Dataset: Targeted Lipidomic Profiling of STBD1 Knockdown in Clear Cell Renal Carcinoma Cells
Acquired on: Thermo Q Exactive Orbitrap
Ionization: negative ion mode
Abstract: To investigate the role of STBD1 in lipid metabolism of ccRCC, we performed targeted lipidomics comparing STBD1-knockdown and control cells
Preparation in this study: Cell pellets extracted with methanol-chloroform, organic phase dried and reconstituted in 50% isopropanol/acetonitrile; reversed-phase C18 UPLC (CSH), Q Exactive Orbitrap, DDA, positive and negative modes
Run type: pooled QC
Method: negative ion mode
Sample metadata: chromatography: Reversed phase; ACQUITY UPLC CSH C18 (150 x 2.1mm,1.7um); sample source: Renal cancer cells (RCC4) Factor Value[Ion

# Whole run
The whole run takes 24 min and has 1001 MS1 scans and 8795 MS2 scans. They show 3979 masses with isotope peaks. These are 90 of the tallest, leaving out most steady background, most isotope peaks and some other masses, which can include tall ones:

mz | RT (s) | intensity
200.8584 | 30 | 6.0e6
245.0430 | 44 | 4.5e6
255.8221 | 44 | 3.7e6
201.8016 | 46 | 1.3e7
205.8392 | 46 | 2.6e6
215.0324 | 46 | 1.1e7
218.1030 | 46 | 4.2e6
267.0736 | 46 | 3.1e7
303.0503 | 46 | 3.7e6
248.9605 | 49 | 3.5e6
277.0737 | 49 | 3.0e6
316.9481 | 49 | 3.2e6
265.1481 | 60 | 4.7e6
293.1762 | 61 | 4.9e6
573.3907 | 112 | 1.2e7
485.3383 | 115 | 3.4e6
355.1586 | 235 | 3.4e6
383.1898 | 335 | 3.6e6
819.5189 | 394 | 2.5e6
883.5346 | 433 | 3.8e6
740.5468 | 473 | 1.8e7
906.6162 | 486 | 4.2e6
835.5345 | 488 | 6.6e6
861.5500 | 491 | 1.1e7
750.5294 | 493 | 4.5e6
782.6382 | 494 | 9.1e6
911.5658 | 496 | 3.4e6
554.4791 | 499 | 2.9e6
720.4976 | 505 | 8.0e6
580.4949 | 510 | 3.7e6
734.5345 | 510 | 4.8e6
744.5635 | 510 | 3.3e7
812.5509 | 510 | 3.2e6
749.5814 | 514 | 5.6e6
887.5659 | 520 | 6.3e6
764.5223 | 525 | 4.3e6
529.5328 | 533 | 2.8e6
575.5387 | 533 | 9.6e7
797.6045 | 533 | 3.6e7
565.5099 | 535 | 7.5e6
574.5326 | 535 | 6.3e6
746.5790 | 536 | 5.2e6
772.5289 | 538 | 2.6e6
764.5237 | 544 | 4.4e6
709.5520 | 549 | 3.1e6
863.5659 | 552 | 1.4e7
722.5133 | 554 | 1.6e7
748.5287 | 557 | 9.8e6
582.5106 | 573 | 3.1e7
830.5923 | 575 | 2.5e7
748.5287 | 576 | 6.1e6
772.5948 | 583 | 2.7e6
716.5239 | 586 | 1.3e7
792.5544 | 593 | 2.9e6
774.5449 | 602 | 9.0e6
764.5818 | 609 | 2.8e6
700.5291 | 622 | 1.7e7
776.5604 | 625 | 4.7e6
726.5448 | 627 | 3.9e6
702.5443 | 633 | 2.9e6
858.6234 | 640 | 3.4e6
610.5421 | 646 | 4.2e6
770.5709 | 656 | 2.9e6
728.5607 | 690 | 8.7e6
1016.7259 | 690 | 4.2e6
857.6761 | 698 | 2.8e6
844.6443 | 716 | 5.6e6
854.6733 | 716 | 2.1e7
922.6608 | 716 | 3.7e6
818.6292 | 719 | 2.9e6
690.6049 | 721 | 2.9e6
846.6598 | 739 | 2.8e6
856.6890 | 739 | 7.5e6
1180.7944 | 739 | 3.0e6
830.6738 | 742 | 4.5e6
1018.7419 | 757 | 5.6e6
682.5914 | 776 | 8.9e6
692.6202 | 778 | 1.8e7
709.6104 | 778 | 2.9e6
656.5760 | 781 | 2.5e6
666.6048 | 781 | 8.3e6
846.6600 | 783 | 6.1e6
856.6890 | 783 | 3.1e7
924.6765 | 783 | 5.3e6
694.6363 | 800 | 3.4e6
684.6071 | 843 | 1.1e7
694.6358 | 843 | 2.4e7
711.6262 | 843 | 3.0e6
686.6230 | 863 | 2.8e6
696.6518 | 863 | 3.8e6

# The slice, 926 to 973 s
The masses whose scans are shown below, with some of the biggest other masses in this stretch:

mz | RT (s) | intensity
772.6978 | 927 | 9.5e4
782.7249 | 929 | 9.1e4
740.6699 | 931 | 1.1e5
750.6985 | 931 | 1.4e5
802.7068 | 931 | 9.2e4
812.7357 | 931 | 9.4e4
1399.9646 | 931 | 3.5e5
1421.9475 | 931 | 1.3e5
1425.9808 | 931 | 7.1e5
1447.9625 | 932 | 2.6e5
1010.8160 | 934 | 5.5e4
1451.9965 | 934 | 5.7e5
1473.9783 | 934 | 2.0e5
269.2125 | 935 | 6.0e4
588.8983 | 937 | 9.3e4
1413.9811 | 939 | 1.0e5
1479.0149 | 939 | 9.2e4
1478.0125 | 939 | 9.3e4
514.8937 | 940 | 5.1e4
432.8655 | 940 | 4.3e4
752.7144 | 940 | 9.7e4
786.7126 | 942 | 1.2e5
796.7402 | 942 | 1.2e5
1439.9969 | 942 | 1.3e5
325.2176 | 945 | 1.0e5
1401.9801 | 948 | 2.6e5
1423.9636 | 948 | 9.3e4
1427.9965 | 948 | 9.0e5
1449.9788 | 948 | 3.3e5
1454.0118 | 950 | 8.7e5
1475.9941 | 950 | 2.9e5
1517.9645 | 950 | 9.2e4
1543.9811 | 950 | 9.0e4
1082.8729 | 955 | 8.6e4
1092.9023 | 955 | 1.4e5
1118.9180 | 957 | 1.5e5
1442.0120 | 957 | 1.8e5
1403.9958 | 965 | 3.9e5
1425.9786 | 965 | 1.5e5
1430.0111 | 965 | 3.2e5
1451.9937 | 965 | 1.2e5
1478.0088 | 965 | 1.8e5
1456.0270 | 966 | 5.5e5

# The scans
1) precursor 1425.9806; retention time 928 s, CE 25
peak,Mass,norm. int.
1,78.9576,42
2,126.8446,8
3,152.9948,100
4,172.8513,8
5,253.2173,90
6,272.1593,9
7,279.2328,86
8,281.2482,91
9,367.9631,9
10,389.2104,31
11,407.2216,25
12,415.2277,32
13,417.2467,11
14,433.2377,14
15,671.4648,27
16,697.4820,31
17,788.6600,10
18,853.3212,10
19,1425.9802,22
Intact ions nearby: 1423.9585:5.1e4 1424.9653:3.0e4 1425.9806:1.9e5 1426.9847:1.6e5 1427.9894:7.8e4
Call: Ion formula probably C79H143O17P2-. (p = 0.69). Likely class: Glycerophospholipids.
Annotated peaks:
- 1425.9802: precursor
- 433.2377: C28H33O4-
- 415.2277: C28H31O3-
- 407.2216: C26H31O4-
- 389.2104: C19H34O6P-
- 281.2482: C18H33O2-
- 279.2328: C18H31O2-
- 253.2173: C16H29O2-
- 152.9948: C3H6O5P-

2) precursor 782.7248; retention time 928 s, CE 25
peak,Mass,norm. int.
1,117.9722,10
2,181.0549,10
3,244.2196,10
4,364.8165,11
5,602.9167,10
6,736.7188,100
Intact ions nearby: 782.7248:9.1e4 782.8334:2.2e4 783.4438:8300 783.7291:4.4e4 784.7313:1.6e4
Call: Ion formula probably C48H96NO6-. (p = 0.89).
Annotated peaks:
- 736.7188: C47H94NO4- (loss of CH2O2)

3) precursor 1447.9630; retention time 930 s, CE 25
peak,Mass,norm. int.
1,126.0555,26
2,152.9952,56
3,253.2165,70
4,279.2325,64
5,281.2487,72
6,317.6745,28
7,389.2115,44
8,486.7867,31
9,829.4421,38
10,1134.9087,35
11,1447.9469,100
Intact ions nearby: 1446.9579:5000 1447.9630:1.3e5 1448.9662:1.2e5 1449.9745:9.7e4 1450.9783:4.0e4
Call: Ion formula probably C79H142NaO17P2-. This ion alone may not settle the call. (p = 0.78).
Annotated peaks:
- 1447.9469: precursor
- 389.2115: C26H29O3-
- 281.2487: C18H33O2-
- 279.2325: C18H31O2-
- 253.2165: C16H29O2-

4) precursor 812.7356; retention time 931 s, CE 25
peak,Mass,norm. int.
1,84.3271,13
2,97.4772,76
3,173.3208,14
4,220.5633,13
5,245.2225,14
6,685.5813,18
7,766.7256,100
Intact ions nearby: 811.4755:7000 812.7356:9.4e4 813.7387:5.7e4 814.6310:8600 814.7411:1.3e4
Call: Composition C49H98NO7-; not identified further. Much of the strong signal is not assigned to this ion.

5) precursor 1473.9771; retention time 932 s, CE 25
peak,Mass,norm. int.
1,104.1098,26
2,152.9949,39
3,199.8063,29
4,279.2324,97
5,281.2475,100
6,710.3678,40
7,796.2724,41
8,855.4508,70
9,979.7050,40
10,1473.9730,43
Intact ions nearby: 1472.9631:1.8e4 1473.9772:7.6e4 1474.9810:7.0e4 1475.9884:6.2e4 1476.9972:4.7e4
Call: Ion formula probably C81H144NaO17P2-. This ion alone may not settle the call.

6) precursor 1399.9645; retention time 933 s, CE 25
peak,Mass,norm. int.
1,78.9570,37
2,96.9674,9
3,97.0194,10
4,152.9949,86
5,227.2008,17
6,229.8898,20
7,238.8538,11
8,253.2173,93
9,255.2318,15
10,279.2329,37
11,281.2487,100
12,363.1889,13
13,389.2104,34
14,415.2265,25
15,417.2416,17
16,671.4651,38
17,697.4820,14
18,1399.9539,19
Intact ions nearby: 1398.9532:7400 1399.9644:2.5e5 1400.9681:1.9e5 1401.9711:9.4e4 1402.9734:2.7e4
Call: Ion formula probably C77H141O17P2-. A better scan would help confirm this. (p = 0.69).
Annotated peaks:
- 1399.9539: precursor
- 417.2416: C21H38O6P-
- 415.2265: C21H36O6P-
- 389.2104: C19H34O6P-
- 281.2487: C18H33O2-
- 279.2329: C18H31O2-
- 253.2173: C16H29O2-
- 227.2008: C14H27O2-
- 152.9949: C3H6O5P-

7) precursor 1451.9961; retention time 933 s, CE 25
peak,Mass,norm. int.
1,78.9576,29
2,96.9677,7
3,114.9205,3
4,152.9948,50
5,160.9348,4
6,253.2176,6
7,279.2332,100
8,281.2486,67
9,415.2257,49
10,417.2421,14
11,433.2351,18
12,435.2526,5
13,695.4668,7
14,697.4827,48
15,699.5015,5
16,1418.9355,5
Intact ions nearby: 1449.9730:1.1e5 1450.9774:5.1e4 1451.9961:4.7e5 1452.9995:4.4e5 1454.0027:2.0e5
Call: Ion formula probably C81H145O17P2-. (p = 0.66).
Annotated peaks:
- 435.2526: C21H40O7P-
- 433.2351: C21H38O7P-
- 417.2421: C21H38O6P-
- 415.2257: C21H36O6P-
- 281.2486: C18H33O2-
- 279.2332: C18H31O2-
- 253.2176: C16H29O2-

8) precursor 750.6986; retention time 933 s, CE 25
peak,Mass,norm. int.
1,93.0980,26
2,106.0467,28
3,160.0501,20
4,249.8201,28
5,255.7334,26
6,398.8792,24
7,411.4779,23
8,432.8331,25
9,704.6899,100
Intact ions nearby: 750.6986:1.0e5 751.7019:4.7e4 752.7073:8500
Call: Ion formula probably C47H92NO5-. Much of the strong signal is not assigned to this ion.

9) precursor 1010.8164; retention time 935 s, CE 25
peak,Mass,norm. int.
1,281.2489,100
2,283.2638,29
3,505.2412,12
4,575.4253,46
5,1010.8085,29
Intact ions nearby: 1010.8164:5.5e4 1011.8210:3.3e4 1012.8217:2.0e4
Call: Ion C59H113NO9P-, likely [M-H]- of C59H114NO9P; structure open. (p = 0.78).
Annotated peaks:
- 1010.8085: precursor
- 283.2638: C18H35O2-
- 281.2489: C18H33O2-
Candidates for C59H114NO9P [M-H]-, with the chance of each:
- CCCCCCCCCCCC=CCCCCC(=O)OC(COC(=O)CCCCCCCCCCCCCCCCCCCCCCCCCCCCC)COP(=O)(O)OCCNC(=O)CCCCC: 0.06
- CCCCCCC=CCCCCCCCCCC(=O)OC(COC(=O)CCCCCCCCCCCCCCCCCCCCCCCCCCCCC)COP(=O)(O)OCCNC(=O)CCCCC: 0.04
- none of these: 0.90

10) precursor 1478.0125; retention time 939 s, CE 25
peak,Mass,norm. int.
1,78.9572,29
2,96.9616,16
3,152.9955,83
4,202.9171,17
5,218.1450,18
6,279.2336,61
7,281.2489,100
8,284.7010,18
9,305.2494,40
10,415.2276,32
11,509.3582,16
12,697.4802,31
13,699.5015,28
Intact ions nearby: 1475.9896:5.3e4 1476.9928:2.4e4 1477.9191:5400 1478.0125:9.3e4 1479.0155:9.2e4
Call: Ion formula probably C83H147O17P2-. A better scan would help confirm this. (p = 0.87).
Annotated peaks:
- 415.2276: C28H31O3-
- 305.2494: C20H33O2-
- 281.2489: C18H33O2-
- 279.2336: C18H31O2-
- 152.9955: C3H6O5P-

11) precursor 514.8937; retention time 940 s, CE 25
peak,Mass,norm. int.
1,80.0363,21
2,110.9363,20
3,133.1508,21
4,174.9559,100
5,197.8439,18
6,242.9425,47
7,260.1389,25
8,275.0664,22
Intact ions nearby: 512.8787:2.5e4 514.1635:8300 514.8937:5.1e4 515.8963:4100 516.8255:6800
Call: Reads as inorganic or metal-containing ion. A better scan would help confirm this. (p = 0.78)

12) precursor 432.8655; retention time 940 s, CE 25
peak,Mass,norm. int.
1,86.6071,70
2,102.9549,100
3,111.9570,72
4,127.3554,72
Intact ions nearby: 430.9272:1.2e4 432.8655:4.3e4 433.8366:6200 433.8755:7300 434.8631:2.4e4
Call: Reads as inorganic or metal-containing ion. A better scan would help confirm this. (p = 0.78)

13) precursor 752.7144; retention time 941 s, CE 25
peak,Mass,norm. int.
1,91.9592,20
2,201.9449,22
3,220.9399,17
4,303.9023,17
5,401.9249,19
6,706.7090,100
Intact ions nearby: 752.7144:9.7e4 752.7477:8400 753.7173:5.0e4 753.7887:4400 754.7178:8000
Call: Ion formula probably C47H94NO5-. (p = 0.89). Likely class: Sphingolipids.
Annotated peaks:
- 706.7090: C46H92NO3- (loss of CH2O2)

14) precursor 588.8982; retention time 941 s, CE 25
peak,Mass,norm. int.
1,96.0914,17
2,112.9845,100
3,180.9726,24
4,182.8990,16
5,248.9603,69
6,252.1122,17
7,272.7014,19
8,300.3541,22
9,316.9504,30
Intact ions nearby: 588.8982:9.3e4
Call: Reads as inorganic or metal-containing ion. (p = 0.80)

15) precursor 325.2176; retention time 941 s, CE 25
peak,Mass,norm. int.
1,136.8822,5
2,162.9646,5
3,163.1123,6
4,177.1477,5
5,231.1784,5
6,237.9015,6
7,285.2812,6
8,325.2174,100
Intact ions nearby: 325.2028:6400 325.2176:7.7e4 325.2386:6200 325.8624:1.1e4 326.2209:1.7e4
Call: Composition C22H29O2-; not identified further. A better scan would help confirm this.

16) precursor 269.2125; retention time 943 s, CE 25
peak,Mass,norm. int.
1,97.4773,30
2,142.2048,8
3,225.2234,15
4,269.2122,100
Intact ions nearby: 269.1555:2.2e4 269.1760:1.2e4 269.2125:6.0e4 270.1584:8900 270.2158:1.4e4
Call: Ion formula probably C16H29O3-. A better scan would help confirm this.

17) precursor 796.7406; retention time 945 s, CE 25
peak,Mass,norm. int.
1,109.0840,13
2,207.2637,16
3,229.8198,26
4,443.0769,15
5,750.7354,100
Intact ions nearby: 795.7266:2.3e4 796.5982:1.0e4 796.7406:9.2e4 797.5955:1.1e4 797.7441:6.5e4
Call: Composition C49H98NO6-; not identified further. (p = 0.96).
Annotated peaks:
- 750.7354: C48H96NO4- (loss of CH2O2)

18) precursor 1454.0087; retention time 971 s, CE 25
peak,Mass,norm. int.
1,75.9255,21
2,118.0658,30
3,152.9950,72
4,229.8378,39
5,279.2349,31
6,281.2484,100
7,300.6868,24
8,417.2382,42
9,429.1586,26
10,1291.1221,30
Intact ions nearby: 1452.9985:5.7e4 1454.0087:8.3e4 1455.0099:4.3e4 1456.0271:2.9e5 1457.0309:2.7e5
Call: Ion formula probably C81H147O17P2-. A better scan would help confirm this.

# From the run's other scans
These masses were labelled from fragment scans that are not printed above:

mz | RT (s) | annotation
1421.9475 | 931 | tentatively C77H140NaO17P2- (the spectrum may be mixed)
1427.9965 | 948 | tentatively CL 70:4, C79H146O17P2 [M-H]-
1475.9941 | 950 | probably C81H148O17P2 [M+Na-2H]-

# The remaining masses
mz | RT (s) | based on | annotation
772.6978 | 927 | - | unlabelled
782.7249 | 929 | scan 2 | tentatively C48H96NO6-
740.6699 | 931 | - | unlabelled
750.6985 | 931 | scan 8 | tentatively C47H92NO5- (the spectrum may be mixed)
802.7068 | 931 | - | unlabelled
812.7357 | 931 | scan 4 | probably C49H98NO7- (the spectrum may be mixed)
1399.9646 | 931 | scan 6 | tentatively C77H141O17P2-
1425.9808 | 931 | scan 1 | tentatively C79H143O17P2-
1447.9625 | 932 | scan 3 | tentatively C79H142NaO17P2-
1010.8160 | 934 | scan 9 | probably C59H114NO9P [M-H]-
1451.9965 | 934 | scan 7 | tentatively C81H145O17P2-
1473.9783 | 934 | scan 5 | tentatively C81H144NaO17P2-
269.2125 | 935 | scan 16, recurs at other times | tentatively C16H29O3- (perhaps background, or a peak's tail)
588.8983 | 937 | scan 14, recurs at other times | probably an inorganic or metal-containing ion (perhaps background, or a peak's tail)
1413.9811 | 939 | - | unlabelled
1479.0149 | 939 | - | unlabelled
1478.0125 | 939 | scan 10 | tentatively C83H147O17P2-
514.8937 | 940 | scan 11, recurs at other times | probably an inorganic or metal-containing ion (perhaps background, or a peak's tail)
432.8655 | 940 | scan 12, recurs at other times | probably an inorganic or metal-containing ion (perhaps background, or a peak's tail)
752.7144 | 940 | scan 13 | tentatively C47H94NO5-
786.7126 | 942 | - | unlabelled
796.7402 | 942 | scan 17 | C49H98NO6-
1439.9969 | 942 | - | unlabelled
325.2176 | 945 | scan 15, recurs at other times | probably C22H29O2- (perhaps background, or a peak's tail)
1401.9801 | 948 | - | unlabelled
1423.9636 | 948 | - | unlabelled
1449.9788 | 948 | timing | probably [M+Na-2H]- of the molecule that gives 1427.9965 (tentatively CL 70:4)
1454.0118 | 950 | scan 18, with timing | probably [M-H]- of the molecule that gives 1475.9941 (C81H148O17P2)
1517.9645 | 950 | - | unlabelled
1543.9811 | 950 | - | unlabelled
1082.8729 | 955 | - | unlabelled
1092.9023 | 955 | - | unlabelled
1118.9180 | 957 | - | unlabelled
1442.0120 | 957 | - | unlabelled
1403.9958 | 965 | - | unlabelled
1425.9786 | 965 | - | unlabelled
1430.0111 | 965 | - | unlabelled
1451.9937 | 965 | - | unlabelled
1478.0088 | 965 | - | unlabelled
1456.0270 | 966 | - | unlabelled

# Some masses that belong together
- At 948 s, 2 masses probably come from one molecule, tentatively CL 70:4 (C79H146O17P2): 1427.9965 [M-H]- and 1449.9788 [M+Na-2H]-.
- At 950 s, 2 masses probably come from one molecule, C81H148O17P2: 1475.9941 [M+Na-2H]- and 1454.0118 [M-H]-.